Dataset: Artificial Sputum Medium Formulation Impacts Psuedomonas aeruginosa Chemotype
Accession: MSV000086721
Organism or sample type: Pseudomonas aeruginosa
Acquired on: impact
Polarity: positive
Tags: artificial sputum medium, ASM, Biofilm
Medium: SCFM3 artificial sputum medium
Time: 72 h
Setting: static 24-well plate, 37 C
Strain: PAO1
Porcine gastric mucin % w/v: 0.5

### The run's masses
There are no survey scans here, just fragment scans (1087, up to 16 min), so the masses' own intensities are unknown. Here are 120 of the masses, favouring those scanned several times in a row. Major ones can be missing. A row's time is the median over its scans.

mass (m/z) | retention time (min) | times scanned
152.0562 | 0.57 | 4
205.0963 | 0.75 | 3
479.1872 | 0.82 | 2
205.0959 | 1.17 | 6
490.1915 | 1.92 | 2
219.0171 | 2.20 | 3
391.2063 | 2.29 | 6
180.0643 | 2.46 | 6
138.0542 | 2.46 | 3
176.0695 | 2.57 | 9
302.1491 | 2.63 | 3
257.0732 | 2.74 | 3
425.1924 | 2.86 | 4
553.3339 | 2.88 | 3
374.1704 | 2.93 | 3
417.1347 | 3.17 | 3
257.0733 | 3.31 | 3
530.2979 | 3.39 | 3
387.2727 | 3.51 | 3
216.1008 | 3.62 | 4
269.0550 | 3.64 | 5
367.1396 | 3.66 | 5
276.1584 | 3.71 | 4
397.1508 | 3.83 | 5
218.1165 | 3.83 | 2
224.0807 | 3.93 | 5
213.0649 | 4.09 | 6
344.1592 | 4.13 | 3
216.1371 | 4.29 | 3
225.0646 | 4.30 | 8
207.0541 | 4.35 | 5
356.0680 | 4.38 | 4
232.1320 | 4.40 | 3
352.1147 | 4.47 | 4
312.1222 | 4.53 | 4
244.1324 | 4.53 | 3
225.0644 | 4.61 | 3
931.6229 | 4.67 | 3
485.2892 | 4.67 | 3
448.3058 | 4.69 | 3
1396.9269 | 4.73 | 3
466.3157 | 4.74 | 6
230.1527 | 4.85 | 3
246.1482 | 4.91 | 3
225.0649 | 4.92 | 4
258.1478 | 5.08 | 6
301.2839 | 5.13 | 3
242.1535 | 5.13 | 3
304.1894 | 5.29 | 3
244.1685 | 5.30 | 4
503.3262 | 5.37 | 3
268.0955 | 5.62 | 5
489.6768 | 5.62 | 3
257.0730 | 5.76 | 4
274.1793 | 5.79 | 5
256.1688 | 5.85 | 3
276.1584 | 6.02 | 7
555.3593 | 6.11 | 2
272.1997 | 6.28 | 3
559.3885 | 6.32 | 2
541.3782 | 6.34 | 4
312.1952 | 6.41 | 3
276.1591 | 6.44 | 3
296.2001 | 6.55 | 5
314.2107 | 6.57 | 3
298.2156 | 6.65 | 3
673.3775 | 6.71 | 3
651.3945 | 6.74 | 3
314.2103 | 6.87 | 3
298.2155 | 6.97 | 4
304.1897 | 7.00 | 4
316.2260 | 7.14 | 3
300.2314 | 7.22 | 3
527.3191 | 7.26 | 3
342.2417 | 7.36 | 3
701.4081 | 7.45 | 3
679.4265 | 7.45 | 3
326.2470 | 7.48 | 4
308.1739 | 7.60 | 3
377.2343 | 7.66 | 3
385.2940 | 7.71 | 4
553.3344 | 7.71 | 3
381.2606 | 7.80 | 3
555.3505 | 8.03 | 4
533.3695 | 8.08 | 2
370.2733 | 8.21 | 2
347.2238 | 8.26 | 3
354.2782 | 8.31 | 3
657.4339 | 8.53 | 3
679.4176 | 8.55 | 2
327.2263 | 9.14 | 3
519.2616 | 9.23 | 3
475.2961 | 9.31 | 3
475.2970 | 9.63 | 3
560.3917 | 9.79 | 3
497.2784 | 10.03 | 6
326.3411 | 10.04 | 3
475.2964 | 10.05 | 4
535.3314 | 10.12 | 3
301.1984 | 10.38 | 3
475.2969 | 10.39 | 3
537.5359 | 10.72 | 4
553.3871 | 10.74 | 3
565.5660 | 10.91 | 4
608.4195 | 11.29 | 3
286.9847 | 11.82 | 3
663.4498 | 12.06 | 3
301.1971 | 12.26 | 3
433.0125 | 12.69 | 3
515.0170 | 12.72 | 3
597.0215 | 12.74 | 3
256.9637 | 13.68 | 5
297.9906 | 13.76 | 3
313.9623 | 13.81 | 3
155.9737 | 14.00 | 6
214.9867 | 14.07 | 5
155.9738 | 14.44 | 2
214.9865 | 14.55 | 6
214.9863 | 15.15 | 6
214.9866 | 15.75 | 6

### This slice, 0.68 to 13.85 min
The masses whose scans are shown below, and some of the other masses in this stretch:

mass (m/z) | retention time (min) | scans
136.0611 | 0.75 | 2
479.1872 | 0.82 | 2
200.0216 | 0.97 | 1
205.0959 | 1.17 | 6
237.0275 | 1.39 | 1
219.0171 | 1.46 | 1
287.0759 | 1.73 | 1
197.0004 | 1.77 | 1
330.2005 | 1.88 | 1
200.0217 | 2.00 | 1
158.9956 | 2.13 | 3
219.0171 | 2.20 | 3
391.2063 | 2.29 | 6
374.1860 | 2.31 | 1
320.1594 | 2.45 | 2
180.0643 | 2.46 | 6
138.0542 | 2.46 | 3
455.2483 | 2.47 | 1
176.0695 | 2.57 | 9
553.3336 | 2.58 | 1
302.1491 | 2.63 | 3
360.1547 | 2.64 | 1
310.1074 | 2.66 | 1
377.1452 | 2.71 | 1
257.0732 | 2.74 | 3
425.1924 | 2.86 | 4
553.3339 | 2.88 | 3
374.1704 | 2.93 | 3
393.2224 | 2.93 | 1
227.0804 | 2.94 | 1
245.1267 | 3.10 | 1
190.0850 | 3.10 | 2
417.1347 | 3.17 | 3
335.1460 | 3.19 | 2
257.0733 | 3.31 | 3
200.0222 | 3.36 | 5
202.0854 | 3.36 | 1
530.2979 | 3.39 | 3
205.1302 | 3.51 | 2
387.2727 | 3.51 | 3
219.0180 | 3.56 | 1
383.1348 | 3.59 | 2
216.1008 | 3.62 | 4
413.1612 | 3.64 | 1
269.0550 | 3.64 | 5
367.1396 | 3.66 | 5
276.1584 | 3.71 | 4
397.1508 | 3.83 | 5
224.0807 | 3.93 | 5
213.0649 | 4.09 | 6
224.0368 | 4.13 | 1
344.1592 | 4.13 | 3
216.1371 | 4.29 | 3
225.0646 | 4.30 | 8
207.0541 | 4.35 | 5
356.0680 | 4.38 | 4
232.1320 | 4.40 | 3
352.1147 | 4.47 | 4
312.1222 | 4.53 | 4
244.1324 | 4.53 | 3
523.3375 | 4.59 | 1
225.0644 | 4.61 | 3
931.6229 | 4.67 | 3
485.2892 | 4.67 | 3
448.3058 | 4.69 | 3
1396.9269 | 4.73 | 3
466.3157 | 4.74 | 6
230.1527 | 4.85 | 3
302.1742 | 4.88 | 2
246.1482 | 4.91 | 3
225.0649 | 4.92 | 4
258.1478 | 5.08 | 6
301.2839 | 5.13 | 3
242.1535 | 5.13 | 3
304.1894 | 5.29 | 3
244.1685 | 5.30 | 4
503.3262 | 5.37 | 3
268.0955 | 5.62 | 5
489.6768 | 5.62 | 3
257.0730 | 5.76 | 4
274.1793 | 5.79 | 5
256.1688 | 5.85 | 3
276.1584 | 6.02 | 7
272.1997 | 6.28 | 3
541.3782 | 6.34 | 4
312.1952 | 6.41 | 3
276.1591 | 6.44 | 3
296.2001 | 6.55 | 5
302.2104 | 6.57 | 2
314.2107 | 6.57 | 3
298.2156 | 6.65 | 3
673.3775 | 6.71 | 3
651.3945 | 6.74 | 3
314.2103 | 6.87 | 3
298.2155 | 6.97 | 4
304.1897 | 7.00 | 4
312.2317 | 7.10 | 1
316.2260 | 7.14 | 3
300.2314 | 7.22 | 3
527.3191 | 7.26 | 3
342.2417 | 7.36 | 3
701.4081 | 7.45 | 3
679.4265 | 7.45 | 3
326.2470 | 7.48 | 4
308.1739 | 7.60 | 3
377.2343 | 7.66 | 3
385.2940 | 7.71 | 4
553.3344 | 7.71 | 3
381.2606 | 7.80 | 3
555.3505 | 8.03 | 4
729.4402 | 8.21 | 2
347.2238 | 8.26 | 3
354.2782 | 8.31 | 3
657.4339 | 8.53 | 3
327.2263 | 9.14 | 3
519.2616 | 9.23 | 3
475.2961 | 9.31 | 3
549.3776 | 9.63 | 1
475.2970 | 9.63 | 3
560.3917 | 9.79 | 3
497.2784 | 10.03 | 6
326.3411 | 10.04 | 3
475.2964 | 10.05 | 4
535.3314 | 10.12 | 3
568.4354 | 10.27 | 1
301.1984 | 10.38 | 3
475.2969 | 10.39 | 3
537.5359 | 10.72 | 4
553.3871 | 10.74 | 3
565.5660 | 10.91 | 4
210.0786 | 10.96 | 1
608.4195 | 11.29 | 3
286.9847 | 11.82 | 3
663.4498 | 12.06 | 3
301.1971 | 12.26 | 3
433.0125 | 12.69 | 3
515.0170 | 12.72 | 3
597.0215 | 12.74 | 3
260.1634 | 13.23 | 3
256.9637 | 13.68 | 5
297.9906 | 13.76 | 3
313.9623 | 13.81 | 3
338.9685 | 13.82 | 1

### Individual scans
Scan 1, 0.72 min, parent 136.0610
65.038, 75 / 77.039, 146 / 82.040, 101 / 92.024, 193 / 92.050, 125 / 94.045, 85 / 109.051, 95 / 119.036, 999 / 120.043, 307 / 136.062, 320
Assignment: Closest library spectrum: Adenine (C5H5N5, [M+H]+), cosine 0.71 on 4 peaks; too weak to name it. No confident formula. Losses from the precursor: NH3 to 119.036.

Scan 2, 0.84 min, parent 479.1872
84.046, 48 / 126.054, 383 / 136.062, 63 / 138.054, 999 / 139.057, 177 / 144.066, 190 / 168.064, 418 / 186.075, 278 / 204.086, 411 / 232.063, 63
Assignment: Likely (NAG)(NAM)-None, CC(=O)NC1C(OC2C(CO)OC(O)C(NC(C)=O)C2OC(C)C(=O)O)OC(CO)C(O)C1O or a close isomer (C19H32N2O13, [M+H-H2O]+). Class: Organooxygen compounds.
Peaks: 126.054 C6H8NO2+ | 138.054 C7H8NO2+ | 144.066 C6H10NO3+ | 168.064 C8H10NO3+ | 186.075 C8H12NO4+ | 204.086 C8H14NO5+
Candidates, with the chance of each: (NAG)(NAM)-None, CC(=O)NC1C(OC2C(CO)OC(O)C(NC(C)=O)C2OC(C)C(=O)O)OC(CO)C(O)C1O as [M+H-H2O]+, p=0.47 | (NAG)(anNAM)-None, CC(=O)NC1C(OC2C3COC(O3)C(NC(C)=O)C2OC(C)C(=O)O)OC(CO)C(O)C1O as [M+H]+, p=0.07 | beta-MurNAc-(1->4)-GlcpNAc, CC(=O)NC1C(O)OC(CO)C(OC2OC(CO)C(O)C(OC(C)C(=O)O)C2NC(C)=O)C1O as [M+H-H2O]+, p=0.07 | CC(=O)NC1C(OC(=O)C(C)OC2C(O)C(CO)OC(O)C2NC(C)=O)OC(CO)C(O)C1O as [M+H-H2O]+, p=0.03 | not listed, p=0.36

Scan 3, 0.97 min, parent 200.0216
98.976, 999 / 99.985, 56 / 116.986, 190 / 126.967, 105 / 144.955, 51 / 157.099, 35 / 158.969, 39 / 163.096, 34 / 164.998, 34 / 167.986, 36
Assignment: Likely inorganic or metal-containing ion.

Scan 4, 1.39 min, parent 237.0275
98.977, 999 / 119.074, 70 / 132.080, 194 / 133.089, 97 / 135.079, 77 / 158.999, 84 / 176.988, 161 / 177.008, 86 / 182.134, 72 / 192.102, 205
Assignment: Likely inorganic or metal-containing ion. A better scan would help confirm this.

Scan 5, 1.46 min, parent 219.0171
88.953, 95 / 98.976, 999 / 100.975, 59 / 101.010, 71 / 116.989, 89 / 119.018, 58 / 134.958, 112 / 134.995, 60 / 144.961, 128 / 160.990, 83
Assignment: Likely inorganic or metal-containing ion. A better scan would help confirm this.

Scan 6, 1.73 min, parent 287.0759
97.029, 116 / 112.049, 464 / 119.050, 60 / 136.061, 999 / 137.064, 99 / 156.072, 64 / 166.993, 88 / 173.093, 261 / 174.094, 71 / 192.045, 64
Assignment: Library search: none. No confident formula. Fragments with one fitting formula: 97.029 C5H5O2+.

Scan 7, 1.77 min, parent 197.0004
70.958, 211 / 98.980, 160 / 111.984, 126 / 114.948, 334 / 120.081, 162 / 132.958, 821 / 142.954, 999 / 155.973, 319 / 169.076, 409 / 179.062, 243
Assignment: Likely inorganic or metal-containing ion.

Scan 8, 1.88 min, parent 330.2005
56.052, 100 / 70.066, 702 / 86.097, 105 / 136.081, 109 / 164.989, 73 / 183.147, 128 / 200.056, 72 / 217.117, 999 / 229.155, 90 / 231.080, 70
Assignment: C15H28N3O5+; most likely C15H27N3O5 as [M+H]+. No structure assigned. Class: Carboxylic acids and derivatives.
Peaks: 70.066 C4H8N+ | 86.097 C5H12N+ | 183.147 C10H19N2O+ | 217.117 C9H17N2O4+ | 229.155 C11H21N2O3+
Candidates for C15H27N3O5 [M+H]+, with the chance of each: Ile-Pro-Thr, CCC(C)C(N)C(=O)N1CCCC1C(=O)NC(C(=O)O)C(C)O, p=0.20 | Leu-Pro-Thr, CC(C)CC(N)C(=O)N1CCCC1C(=O)NC(C(=O)O)C(C)O, p=0.09 | Thr-Pro-Ile, CCC(C)C(NC(=O)C1CCCN1C(=O)C(N)C(C)O)C(=O)O, p=0.06 | CCC(C)C(N)C(=O)N1CCCC1C(=O)NC(CCO)C(=O)O (in silico), p=0.04 | not listed, p=0.61

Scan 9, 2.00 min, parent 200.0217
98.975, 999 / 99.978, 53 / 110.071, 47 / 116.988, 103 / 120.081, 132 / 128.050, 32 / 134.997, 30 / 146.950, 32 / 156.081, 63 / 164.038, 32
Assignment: Likely inorganic or metal-containing ion.

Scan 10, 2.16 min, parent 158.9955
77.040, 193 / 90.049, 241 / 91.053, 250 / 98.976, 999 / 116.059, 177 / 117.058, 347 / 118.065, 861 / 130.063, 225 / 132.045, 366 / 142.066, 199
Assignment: Reads as iron adduct ion (FeC2H7N4O+). A better scan would help confirm this.

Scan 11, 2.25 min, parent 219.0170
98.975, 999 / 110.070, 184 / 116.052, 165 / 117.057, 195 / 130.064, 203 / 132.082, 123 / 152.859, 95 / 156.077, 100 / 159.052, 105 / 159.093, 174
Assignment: Likely inorganic or metal-containing ion. A better scan would help confirm this.

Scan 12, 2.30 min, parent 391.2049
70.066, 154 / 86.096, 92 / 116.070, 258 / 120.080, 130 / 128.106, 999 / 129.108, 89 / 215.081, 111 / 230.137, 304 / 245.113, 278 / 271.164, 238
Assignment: C17H31N2O8+; most likely C17H30N2O8 as [M+H]+. No structure assigned. Class: Carboxylic acids and derivatives. A better scan would help confirm this.
Peaks: 86.096 C5H12N+ | 116.070 C5H10NO2+ | 120.080 C8H10N+ | 128.106 C7H14NO+ | 215.081 C12H11N2O2+ | 230.137 C11H20NO4+ | 245.113 C10H17N2O5+ | 271.164 C13H23N2O4+

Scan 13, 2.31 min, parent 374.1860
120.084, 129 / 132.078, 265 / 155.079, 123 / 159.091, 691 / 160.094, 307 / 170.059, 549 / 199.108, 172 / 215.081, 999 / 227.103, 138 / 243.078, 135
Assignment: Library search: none. No confident formula.

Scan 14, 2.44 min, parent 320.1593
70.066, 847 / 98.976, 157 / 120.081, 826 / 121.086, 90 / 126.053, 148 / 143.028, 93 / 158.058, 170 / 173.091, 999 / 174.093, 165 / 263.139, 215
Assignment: Tentative composition C16H22N3O4+.
Peaks: 70.066 C4H8N+ | 120.081 C8H10N+ | 126.053 C6H8NO2+ | 158.058 C10H8NO+ | 173.091 C7H13N2O3+ | 263.139 C14H19N2O3+

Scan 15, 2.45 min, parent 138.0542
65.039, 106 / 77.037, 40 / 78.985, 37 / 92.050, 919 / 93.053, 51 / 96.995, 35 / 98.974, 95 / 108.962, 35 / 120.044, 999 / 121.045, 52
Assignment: 2-Aminobenzoic acid, C7H7NO2, [M+H]+, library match (level 2). SMILES Nc1ccccc1C(=O)O Could also be 2-Pyridylacetic acid (O=C(O)Cc1ccccn1). Compound class: Benzenoids > Benzene and substituted derivatives.
Peaks: 65.039 C5H5+ | 92.050 C6H6N+ | 120.044 C7H6NO+

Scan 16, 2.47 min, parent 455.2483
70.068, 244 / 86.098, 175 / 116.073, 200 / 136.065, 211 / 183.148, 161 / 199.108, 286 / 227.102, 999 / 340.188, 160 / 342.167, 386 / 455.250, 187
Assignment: C21H35N4O7+; most likely C21H34N4O7 as [M+H]+. No structure assigned.
Peaks: 183.148 C10H19N2O+ | 199.108 C9H15N2O3+ | 227.102 C10H15N2O4+ | 455.250 C21H35N4O7+ (precursor)
Candidates for C21H34N4O7 [M+H]+, with the chance of each: CCC(C)C(N)C(=O)N1CCCC1C(=O)NC(CCC(=O)O)C(=O)N1CCCC1C(=O)O (in silico), p=0.09 | CC(C)CC(N)C(=O)N1CCCC1C(=O)NC(CCC(=O)O)C(=O)N1CCCC1C(=O)O (in silico), p=0.04 | not listed, p=0.87

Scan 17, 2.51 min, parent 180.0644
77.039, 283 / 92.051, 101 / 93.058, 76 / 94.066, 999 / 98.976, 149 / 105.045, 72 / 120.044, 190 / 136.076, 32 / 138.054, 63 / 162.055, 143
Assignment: C9H10NO3+; most likely C9H9NO3 as [M+H]+. No structure assigned.
Peaks: 77.039 C6H5+ | 94.066 C6H8N+ | 120.044 C7H6NO+ | 138.054 C7H8NO2+ | 162.055 C9H8NO2+

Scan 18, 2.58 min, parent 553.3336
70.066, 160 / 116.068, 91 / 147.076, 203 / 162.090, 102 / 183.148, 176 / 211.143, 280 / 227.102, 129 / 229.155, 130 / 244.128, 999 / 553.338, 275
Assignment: C26H45N6O7+; most likely C26H44N6O7 as [M+H]+. No structure assigned. A better scan would help confirm this.
Peaks: 70.066 C4H8N+ | 147.076 C5H11N2O3+ | 183.148 C10H19N2O+ | 211.143 C11H19N2O2+ | 229.155 C11H21N2O3+ | 244.128 C10H18N3O4+ | 553.338 C26H45N6O7+ (precursor)
Candidates for C26H44N6O7 [M+H]+, with the chance of each: CC(C)CC(N)C(=O)N1CCCC1C(=O)NC(C(=O)N1CCCC1C(=O)NC(CCC(N)=O)C(=O)O)C(C)C, p=0.28 | not listed, p=0.72

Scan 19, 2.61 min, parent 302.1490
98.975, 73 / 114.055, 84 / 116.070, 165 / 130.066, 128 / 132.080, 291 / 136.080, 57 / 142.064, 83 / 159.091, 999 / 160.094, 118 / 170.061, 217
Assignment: Likely trp-pro, NC(Cc1c[nH]c2ccccc12)C(=O)N1CCCC1C(=O)O or a close isomer (C16H19N3O3, [M+H]+). Class: Carboxylic acids and derivatives.
Peaks: 114.055 C5H8NO2+ | 116.070 C5H10NO2+ | 130.066 C9H8N+ | 132.080 C9H10N+ | 142.064 C10H8N+ | 159.091 C10H11N2+

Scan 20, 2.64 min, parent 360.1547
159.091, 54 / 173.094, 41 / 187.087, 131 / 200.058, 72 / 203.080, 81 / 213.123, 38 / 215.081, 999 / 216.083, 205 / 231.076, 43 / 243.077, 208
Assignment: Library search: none. Candidate ion formulas, none certain: C14H28NNaO6P+, score 0.14; C15H26N3O5S+, score 0.12. Fragments with one fitting formula: 159.091 C10H11N2+.

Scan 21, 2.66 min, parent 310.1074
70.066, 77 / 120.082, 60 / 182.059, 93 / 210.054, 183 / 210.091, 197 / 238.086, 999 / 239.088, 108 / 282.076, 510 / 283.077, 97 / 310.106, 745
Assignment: Tentative composition C18H16NO4+.
Peaks: 70.066 C4H8N+ | 182.059 C12H8NO+ | 210.054 C13H8NO2+ | 210.091 C14H12NO+ | 238.086 C15H12NO2+ | 282.076 C16H12NO4+ | 310.106 C18H16NO4+ (precursor)

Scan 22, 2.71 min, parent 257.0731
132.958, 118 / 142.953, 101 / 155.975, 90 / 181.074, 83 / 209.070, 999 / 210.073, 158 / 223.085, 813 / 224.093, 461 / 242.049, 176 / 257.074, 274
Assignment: Best formula C14H12N2OS as [M+H]+; not identified further.
Peaks: 181.074 C12H9N2+ | 209.070 C13H9N2O+ | 223.085 C14H11N2O+ | 257.074 C14H13N2OS+ (precursor)

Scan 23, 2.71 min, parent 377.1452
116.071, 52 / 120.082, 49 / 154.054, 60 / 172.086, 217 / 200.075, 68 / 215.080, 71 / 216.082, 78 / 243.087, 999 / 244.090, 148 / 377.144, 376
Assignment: [M+H]+ of C17H20N4O6, probably Riboflavin, Cc1cc2nc3c(=O)[nH]c(=O)nc-3n(CC(O)C(O)C(O)CO)c2cc1C. Class: Pteridines and derivatives.
Peaks: 116.071 C5H10NO2+ | 172.086 C10H10N3+ | 215.080 C12H11N2O2+ | 216.082 C16H10N+ | 377.144 C17H21N4O6+ (precursor)
Candidates for C17H20N4O6 [M+H]+, with the chance of each: Riboflavin, Cc1cc2nc3c(=O)[nH]c(=O)nc-3n(CC(O)C(O)C(O)CO)c2cc1C, p=0.77 | Cc1cc2nc(-c3nnco3)c(=O)n(CC(O)C(O)C(O)CO)c2cc1C, p=0.06 | Cc1cc2nc3[nH]c(=O)n(CC(O)C(O)C(O)CO)c(=O)c3nc2cc1C, p=0.05 | Cc1cccc2c1nc1c(=O)n(C)c(=O)nc-1n2CC(O)C(O)C(O)CO, p=0.03 | not listed, p=0.09

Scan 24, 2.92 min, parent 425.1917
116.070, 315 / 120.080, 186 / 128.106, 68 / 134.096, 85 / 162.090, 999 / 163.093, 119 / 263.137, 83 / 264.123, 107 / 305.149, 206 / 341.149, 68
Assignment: Tentative composition C20H29N2O8+. A better scan would help confirm this.
Peaks: 116.070 C5H10NO2+ | 120.080 C8H10N+ | 128.106 C7H14NO+ | 134.096 C9H12N+ | 162.090 C10H12NO+ | 263.137 C14H19N2O3+ | 264.123 C14H18NO4+ | 305.149 C16H21N2O4+ | 341.149 C19H21N2O4+
Candidates for C20H28N2O8 [M+H]+, with the chance of each: O=C(O)C(Cc1ccccc1)NC(=O)C1CCCN1CC1(O)OC(CO)C(O)C1O (in silico), p=0.06 | O=C(O)C(Cc1ccccc1)NC(=O)C1CCCN1CC(=O)C(O)C(O)C(O)CO (in silico), p=0.04 | not listed, p=0.90

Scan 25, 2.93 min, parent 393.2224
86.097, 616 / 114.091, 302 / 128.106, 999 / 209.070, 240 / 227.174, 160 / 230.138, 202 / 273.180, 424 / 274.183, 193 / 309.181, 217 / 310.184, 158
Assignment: Tentative composition C17H33N2O8+.
Peaks: 86.097 C5H12N+ | 114.091 C6H12NO+ | 128.106 C7H14NO+ | 209.070 C13H9N2O+ | 227.174 C12H23N2O2+ | 230.138 C11H20NO4+ | 273.180 C13H25N2O4+ | 309.181 C16H25N2O4+ | 310.184 C13H28NO7+

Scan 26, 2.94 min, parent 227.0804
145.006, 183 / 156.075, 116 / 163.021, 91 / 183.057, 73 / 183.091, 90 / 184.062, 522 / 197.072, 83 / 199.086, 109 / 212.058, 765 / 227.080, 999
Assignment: C13H11N2O2+; most likely C13H10N2O2 as [M+H]+. No structure assigned. A better scan would help confirm this.
Peaks: 183.091 C12H11N2+ | 199.086 C12H11N2O+ | 227.080 C13H11N2O2+ (precursor)
Candidates for C13H10N2O2 [M+H]+, with the chance of each: C[n+]1c2cc(O)ccc2nc2c([O-])cccc21 (in silico), p=0.11 | not listed, p=0.89

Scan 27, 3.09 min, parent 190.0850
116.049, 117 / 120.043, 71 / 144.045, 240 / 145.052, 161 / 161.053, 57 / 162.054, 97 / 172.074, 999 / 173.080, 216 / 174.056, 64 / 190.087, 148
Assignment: C11H12NO2+; most likely C11H11NO2 as [M+H]+. No structure assigned. A better scan would help confirm this.
Peaks: 116.049 C8H6N+ | 120.043 C7H6NO+ | 162.054 C9H8NO2+ | 172.074 C11H10NO+ | 190.087 C11H12NO2+ (precursor)

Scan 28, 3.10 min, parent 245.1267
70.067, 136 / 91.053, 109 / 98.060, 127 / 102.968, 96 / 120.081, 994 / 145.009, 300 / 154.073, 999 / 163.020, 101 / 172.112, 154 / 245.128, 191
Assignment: Tentatively cyclo(L-Phe-D-Pro), O=C1NC(Cc2ccccc2)C(=O)N2CCCC12 or a related isomer (C14H16N2O2, [M+H]+).
Peaks: 91.053 C7H7+ | 98.060 C5H8NO+ | 120.081 C8H10N+ | 172.112 C12H14N+ | 245.128 C14H17N2O2+ (precursor)

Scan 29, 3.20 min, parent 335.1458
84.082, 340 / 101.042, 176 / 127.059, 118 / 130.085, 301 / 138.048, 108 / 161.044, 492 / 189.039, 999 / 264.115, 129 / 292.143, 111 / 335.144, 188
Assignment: [M+H]+ of C14H26N2O3S2; best candidate, uncertain: Lipoyllysine, NC(CCCCNC(=O)CCCCC1CCSS1)C(=O)O. A better scan would help confirm this.
Peaks: 101.042 C5H9S+ | 130.085 C6H12NO2+ | 161.044 C7H13S2+ | 189.039 C8H13OS2+ | 335.144 C14H27N2O3S2+ (precursor)
Candidates for C14H26N2O3S2 [M+H]+, with the chance of each: Lipoyllysine, NC(CCCCNC(=O)CCCCC1CCSS1)C(=O)O, p=0.64 | not listed, p=0.36

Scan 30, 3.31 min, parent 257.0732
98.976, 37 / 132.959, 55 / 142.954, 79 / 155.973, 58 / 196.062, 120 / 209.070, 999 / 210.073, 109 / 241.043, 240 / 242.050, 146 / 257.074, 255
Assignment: C14H13N2OS+; most likely C14H12N2OS as [M+H]+. No structure assigned. A better scan would help confirm this.
Peaks: 209.070 C13H9N2O+ | 241.043 C13H9N2OS+ | 257.074 C14H13N2OS+ (precursor)

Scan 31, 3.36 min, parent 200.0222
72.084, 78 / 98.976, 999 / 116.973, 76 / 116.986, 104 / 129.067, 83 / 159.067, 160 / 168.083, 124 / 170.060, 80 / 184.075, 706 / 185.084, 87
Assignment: Reads as calcium adduct ion (CaC6H10NO4+).

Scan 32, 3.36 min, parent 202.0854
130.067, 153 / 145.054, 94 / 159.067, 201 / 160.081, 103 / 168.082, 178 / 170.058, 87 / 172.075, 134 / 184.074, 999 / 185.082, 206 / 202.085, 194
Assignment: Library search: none. Candidate ion formulas, none certain: C12H12NO2+, score 0.97. Assuming C12H12NO2+: assigned ions: 172.075 C11H10NO+, 170.058 C11H8NO+. Losses from the precursor: H2O to 184.074, CH2O to 172.075.

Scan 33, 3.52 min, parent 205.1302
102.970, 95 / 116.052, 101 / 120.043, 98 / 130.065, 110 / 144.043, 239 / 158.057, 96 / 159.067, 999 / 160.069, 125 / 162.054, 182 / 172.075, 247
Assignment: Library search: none. No confident formula.

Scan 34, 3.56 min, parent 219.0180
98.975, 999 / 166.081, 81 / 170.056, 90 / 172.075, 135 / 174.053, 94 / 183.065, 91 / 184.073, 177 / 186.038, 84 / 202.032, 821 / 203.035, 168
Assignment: Likely inorganic or metal-containing ion. A better scan would help confirm this.

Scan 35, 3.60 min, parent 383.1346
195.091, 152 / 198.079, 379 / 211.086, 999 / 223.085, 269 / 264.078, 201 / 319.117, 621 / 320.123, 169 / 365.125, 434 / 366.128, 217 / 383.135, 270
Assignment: Tentative composition C19H19N4O5+.
Peaks: 195.091 C13H11N2+ | 211.086 C13H11N2O+ | 223.085 C14H11N2O+ | 319.117 C18H15N4O2+ | 365.125 C19H17N4O4+ | 383.135 C19H19N4O5+ (precursor)

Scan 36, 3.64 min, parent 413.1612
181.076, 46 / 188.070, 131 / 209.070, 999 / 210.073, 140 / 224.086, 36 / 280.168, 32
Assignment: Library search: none. Candidate ion formulas, none certain: C21H25N4O3S+, score 0.14.

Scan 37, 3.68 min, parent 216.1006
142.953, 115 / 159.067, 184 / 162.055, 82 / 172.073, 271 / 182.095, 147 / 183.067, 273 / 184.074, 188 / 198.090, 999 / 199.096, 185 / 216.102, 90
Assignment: C13H14NO2+; most likely C13H13NO2 as [M+H]+. No structure assigned.
Peaks: 162.055 C9H8NO2+ | 198.090 C13H12NO+ | 216.102 C13H14NO2+ (precursor)

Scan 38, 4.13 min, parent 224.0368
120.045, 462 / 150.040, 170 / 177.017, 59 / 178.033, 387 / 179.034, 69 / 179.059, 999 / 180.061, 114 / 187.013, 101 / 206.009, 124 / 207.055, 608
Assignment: Composition C10H10NO3S+; not identified further. A better scan would help confirm this.

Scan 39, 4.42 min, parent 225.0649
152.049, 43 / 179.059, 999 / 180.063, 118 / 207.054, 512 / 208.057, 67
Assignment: C13H8N2O2, seen as [M+H]+. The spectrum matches phenazine-1-carboxylic acid, O=C(O)c1cccc2nc3ccccc3nc12 (MSI level 2).
Peaks: 152.049 C11H6N+ | 179.059 C12H7N2+ | 207.054 C13H7N2O+

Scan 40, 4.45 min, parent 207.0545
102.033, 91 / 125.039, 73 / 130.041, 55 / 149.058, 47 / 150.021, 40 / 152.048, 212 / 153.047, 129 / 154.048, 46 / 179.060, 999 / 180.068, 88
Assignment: Appears at about the same time as scan 39, and the two masses fit one molecule, C13H8N2O2, as [M+H]+ there and [M+H-H2O]+ here. So this ion is probably C13H7N2O+.
Peaks: 102.033 C7H4N+ | 152.048 C11H6N+ | 179.060 C12H7N2+

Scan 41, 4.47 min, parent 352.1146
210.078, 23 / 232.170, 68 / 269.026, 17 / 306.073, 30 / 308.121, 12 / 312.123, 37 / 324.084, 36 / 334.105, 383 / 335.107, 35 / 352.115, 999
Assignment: Composition C18H19NNaO5+; not identified further.
Peaks: 306.073 C16H13NNaO4+ | 312.123 C18H18NO4+ | 324.084 C16H15NNaO5+ | 334.105 C18H17NNaO4+ | 352.115 C18H19NNaO5+ (precursor)

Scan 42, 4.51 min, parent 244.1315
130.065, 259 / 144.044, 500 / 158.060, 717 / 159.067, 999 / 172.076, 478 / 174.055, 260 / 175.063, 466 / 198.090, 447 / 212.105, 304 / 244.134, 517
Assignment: Composition C15H18NO2+; not identified further. Class: Quinolines and derivatives.
Peaks: 130.065 C9H8N+ | 144.044 C9H6NO+ | 158.060 C10H8NO+ | 172.076 C11H10NO+ | 174.055 C10H8NO2+ | 198.090 C13H12NO+ | 212.105 C14H14NO+ | 244.134 C15H18NO2+ (precursor)

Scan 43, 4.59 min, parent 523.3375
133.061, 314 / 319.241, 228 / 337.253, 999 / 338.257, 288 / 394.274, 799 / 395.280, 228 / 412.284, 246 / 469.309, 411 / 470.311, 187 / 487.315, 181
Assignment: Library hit: C(CC(=O)NCC(=O)NCC(=O)O)C(C)C1CCC2C3C(O)CC4CC(O)CCC4(C)C3CC(O)C12C; C28H46N2O7; [M+H]+.
Peaks: 133.061 C4H9N2O3+ from *NCC(=O)NCC(=O)O | 394.274 C26H36NO2+ | 412.284 C26H38NO3+ | 487.315 C28H43N2O5+

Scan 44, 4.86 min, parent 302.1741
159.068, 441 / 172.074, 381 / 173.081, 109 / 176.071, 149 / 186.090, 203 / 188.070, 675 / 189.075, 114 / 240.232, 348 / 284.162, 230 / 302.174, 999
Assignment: Tentative composition C18H24NO3+.
Peaks: 172.074 C11H10NO+ | 176.071 C10H10NO2+ | 186.090 C12H12NO+ | 188.070 C11H10NO2+ | 284.162 C18H22NO2+ | 302.174 C18H24NO3+ (precursor)

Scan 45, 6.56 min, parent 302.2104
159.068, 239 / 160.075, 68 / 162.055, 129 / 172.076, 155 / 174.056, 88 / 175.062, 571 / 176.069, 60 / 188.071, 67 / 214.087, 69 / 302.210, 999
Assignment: C19H28NO2+; most likely C19H27NO2 as [M+H]+. No structure assigned. Class: Quinolines and derivatives.
Peaks: 160.075 C10H10NO+ | 162.055 C9H8NO2+ | 172.076 C11H10NO+ | 174.056 C10H8NO2+ | 176.069 C10H10NO2+ | 188.071 C11H10NO2+ | 302.210 C19H28NO2+ (precursor)
Candidates for C19H27NO2 [M+H]+, with the chance of each: CCCCCCCCCCc1cc(O)c2ccccc2[n+]1[O-] (in silico), p=0.08 | 3-decyl-4-hydroxy-1H-quinolin-2-one, CCCCCCCCCCc1c(O)c2ccccc2[nH]c1=O, p=0.04 | not listed, p=0.88

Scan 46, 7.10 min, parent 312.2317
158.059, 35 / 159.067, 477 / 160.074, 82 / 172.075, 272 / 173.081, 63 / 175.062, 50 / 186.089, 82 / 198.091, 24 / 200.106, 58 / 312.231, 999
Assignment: C21H30NO+; most likely C21H29NO as [M+H]+. No structure assigned.
Peaks: 158.059 C10H8NO+ | 160.074 C10H10NO+ | 172.075 C11H10NO+ | 186.089 C12H12NO+ | 198.091 C13H12NO+ | 200.106 C13H14NO+ | 312.231 C21H30NO+ (precursor)
Candidates for C21H29NO [M+H]+, with the chance of each: 2-(3'-(2'-hexylcyclopropyl)propyl)-4-hydroxyquinoline, CCCCCCC1CC1CCCc1cc(=O)c2ccccc2[nH]1, p=0.08 | CCCCCCCCCC=CCc1cc(=O)c2ccccc2[nH]1 (in silico), p=0.07 | not listed, p=0.85

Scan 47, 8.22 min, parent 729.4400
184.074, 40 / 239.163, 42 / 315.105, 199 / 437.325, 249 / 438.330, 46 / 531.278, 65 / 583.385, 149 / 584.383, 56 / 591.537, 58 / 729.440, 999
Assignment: C36H66NaO13+; most likely C36H66O13 as [M+Na]+. No structure assigned. Class: Fatty Acyls.
Peaks: 239.163 C14H23O3+ | 583.385 C32H55O9+ | 729.440 C36H66NaO13+ (precursor)
Candidates for C36H66O13 [M+Na]+, with the chance of each: CCCCCCCCCC(CC(=O)O)OC(=O)CC(CCCCCCCCC)OC1OC(C)C(O)C(O)C1OC1OC(C)C(O)C(O)C1O, p=0.44 | not listed, p=0.56

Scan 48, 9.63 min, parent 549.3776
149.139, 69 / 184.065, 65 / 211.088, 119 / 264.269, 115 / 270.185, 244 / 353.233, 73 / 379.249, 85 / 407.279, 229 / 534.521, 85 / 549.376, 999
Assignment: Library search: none. No confident formula. Fragments with one fitting formula: 149.139 C5H17N4O+.

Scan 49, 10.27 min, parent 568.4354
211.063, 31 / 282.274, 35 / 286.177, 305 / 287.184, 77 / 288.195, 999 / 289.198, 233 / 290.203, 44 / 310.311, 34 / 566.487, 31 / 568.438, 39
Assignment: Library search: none. Candidate ion formulas, none certain: C29H62NO9+, score 0.09.

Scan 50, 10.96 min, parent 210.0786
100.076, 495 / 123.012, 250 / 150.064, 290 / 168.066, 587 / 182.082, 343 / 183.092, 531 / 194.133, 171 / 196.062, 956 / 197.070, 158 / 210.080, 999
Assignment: Tentative composition C7H16NO4S+. The call may need more than this one scan.

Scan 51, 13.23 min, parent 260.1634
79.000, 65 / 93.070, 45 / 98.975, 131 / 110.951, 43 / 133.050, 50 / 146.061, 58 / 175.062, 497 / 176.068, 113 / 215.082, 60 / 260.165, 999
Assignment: C16H22NO2+; most likely C16H21NO2 as [M+H]+. No structure assigned. Class: Quinolines and derivatives.
Peaks: 93.070 C7H9+ | 260.165 C16H22NO2+ (precursor)
Candidates for C16H21NO2 [M+H]+, with the chance of each: 2-heptyl-3-hydroxy-4(1H)-Quinolone, CCCCCCCc1nc2ccccc2c(O)c1O, p=0.16 | not listed, p=0.84

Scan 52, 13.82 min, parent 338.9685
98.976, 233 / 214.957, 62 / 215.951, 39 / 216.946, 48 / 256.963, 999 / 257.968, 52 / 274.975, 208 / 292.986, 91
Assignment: Likely inorganic or metal-containing ion.

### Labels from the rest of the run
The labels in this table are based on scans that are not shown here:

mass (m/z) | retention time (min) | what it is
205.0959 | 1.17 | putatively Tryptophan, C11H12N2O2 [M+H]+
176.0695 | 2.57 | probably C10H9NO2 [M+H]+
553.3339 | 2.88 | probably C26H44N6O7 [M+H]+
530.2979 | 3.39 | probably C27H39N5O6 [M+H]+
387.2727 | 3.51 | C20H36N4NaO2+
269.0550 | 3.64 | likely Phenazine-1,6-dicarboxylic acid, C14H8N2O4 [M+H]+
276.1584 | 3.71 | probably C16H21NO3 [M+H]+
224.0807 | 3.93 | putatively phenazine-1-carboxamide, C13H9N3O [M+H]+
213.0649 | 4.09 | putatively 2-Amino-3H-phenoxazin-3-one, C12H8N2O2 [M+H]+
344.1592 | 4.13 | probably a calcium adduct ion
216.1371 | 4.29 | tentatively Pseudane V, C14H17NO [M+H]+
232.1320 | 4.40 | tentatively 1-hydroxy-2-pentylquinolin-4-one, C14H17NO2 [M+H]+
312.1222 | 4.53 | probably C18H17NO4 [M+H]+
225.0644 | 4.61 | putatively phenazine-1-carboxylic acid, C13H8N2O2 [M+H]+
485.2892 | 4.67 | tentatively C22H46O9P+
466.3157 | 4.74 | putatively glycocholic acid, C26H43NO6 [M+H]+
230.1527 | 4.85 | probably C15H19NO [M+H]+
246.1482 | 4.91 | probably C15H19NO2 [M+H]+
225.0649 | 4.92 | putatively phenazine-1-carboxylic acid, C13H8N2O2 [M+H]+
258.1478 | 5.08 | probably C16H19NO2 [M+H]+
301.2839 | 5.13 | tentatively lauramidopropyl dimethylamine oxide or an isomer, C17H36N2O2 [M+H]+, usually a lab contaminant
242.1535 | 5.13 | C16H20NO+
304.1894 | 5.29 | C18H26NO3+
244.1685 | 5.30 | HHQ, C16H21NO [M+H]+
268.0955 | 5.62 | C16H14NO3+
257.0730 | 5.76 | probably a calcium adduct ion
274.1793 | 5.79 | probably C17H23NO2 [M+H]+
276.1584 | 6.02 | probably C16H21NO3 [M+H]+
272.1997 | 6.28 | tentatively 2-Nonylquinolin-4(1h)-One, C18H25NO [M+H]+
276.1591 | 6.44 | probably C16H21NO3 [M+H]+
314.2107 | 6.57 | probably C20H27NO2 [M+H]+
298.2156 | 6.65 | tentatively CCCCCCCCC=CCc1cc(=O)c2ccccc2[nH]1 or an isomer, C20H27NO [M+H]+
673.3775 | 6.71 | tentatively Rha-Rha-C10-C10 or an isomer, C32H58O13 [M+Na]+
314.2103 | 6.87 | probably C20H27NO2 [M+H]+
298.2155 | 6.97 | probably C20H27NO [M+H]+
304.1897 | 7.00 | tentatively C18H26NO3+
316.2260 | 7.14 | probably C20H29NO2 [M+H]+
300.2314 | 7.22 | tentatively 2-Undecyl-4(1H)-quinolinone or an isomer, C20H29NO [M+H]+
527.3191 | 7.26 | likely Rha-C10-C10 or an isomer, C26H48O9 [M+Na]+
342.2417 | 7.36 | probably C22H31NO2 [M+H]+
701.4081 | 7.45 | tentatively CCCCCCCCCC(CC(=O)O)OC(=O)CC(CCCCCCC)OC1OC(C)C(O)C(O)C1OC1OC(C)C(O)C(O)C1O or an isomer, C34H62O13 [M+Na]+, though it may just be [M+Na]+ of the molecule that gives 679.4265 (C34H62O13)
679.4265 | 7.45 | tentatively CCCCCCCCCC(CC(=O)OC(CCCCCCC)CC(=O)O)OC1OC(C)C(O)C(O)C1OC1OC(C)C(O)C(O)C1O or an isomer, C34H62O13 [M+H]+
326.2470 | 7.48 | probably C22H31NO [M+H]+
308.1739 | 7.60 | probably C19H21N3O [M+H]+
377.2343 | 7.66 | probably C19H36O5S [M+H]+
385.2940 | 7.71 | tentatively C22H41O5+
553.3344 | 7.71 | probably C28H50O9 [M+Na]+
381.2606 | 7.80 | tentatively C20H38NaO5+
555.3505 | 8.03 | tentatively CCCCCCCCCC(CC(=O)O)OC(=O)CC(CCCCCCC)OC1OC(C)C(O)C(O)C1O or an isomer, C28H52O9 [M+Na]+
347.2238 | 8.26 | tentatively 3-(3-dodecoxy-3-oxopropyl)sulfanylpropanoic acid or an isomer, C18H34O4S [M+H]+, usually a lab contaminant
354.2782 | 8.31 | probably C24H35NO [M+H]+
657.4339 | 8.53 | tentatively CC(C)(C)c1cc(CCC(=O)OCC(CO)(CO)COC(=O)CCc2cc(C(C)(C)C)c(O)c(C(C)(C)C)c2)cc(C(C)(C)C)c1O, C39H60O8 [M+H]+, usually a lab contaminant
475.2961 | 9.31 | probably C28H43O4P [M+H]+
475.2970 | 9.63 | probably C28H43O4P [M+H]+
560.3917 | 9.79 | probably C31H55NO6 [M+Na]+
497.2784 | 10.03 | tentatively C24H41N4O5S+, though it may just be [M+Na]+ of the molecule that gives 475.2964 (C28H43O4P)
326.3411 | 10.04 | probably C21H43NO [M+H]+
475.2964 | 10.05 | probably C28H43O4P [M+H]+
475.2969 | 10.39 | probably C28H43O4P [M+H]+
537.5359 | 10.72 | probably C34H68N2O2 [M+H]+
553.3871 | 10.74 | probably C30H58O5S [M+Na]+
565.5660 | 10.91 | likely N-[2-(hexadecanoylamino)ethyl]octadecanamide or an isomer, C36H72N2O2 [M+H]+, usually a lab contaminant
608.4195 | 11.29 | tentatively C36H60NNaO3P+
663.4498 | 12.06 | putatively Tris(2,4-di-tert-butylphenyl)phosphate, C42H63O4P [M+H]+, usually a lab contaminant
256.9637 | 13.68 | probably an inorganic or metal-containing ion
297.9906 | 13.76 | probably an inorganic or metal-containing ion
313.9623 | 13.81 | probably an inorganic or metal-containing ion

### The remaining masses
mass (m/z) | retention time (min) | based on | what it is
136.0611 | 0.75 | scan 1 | unassigned
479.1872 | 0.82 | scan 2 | likely (NAG)(NAM)-None or an isomer, C19H32N2O13 [M+H-H2O]+
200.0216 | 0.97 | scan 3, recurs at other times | probably an inorganic or metal-containing ion (perhaps background, or a peak's tail)
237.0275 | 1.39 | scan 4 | probably an inorganic or metal-containing ion
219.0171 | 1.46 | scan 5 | probably an inorganic or metal-containing ion
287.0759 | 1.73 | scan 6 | unassigned
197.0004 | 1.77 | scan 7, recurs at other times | probably an inorganic or metal-containing ion (perhaps background, or a peak's tail)
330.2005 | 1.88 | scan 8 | probably C15H27N3O5 [M+H]+
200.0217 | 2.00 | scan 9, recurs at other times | probably an inorganic or metal-containing ion (perhaps background, or a peak's tail)
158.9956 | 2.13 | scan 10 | probably an iron adduct ion
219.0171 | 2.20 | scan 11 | probably an inorganic or metal-containing ion
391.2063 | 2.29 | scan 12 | probably C17H30N2O8 [M+H]+
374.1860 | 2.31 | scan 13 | unassigned
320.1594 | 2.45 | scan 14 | tentatively C16H22N3O4+
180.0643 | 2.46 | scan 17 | probably C9H9NO3 [M+H]+
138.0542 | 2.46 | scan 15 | putatively 2-Aminobenzoic acid or an isomer, C7H7NO2 [M+H]+
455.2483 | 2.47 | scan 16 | probably C21H34N4O7 [M+H]+
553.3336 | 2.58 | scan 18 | probably C26H44N6O7 [M+H]+
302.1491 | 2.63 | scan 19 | likely trp-pro or an isomer, C16H19N3O3 [M+H]+
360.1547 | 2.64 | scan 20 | unassigned
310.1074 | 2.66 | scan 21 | tentatively C18H16NO4+
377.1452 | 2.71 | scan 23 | likely Riboflavin, C17H20N4O6 [M+H]+
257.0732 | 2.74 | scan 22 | probably C14H12N2OS [M+H]+
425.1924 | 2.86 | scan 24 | tentatively C20H29N2O8+
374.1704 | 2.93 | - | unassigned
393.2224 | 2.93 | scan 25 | tentatively C17H33N2O8+
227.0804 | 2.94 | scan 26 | probably C13H10N2O2 [M+H]+
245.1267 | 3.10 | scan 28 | tentatively cyclo(L-Phe-D-Pro) or an isomer, C14H16N2O2 [M+H]+
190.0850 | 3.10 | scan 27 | probably C11H11NO2 [M+H]+
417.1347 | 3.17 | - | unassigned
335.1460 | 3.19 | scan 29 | tentatively Lipoyllysine, C14H26N2O3S2 [M+H]+
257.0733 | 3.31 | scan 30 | probably C14H12N2OS [M+H]+
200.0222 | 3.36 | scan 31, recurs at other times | probably a calcium adduct ion (perhaps background, or a peak's tail)
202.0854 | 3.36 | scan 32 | unassigned
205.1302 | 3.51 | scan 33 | unassigned
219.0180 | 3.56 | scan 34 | probably an inorganic or metal-containing ion
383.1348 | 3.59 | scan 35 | tentatively C19H19N4O5+
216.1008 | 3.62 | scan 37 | probably C13H13NO2 [M+H]+
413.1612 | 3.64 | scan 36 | unassigned
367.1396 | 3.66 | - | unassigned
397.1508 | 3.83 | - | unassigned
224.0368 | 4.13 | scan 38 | probably C10H10NO3S+
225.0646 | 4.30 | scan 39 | putatively phenazine-1-carboxylic acid, C13H8N2O2 [M+H]+
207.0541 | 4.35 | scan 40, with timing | probably [M+H-H2O]+ of the molecule that gives 225.0646 (putatively phenazine-1-carboxylic acid)
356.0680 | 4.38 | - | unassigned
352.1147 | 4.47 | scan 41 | C18H19NNaO5+
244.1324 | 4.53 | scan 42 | C15H18NO2+
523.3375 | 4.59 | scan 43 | putatively CC(CCC(=O)NCC(=O)NCC(=O)O)C1CCC2C3C(O)CC4CC(O)CCC4(C)C3CC(O)C12C, C28H46N2O7 [M+H]+
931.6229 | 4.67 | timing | probably [2M+H]+ of the molecule that gives 466.3157 (putatively glycocholic acid)
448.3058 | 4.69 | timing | probably [M+H-H2O]+ of the molecule that gives 466.3157 (putatively glycocholic acid)
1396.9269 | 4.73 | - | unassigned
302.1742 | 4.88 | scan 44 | tentatively C18H24NO3+
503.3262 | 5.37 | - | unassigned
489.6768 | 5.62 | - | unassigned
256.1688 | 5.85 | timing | probably [M+H-H2O]+ of the molecule that gives 274.1793 (C17H23NO2)
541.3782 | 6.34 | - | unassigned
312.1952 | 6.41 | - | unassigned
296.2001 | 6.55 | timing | probably [M+H-H2O]+ of the molecule that gives 314.2107 (C20H27NO2)
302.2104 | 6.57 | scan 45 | probably C19H27NO2 [M+H]+
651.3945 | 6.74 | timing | probably [M+H]+ of the molecule that gives 673.3775 (tentatively Rha-Rha-C10-C10 or an isomer)
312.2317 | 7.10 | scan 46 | probably C21H29NO [M+H]+
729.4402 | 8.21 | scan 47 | probably C36H66O13 [M+Na]+
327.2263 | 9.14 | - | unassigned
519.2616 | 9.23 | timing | probably [M+2Na-H]+ of the molecule that gives 475.2961 (C28H43O4P)
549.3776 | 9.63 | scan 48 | unassigned
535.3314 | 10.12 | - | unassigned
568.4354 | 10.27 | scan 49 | unassigned
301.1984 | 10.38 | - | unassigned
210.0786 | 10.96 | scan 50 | tentatively C7H16NO4S+
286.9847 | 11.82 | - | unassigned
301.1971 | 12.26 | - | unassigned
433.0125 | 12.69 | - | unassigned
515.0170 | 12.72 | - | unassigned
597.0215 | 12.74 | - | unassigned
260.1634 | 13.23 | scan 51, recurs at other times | probably C16H21NO2 [M+H]+ (perhaps background, or a peak's tail)
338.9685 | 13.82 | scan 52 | probably an inorganic or metal-containing ion

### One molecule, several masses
- At 4.30 min, 2 masses probably come from one molecule, putatively phenazine-1-carboxylic acid (C13H8N2O2): 225.0646 [M+H]+ and 207.0541 [M+H-H2O]+.
- At 4.74 min, 3 masses probably come from one molecule, putatively glycocholic acid (C26H43NO6): 466.3157 [M+H]+, 448.3058 [M+H-H2O]+ and 931.6229 [2M+H]+.
- At 5.79 min, 2 masses probably come from one molecule, C17H23NO2: 274.1793 [M+H]+ and 256.1688 [M+H-H2O]+.
- At 6.57 min, 2 masses probably come from one molecule, C20H27NO2: 314.2107 [M+H]+ and 296.2001 [M+H-H2O]+.
- At 6.71 min, 2 masses probably come from one molecule, tentatively Rha-Rha-C10-C10 or an isomer (C32H58O13): 673.3775 [M+Na]+ and 651.3945 [M+H]+.
- At 9.31 min, 2 masses probably come from one molecule, C28H43O4P: 475.2961 [M+H]+ and 519.2616 [M+2Na-H]+.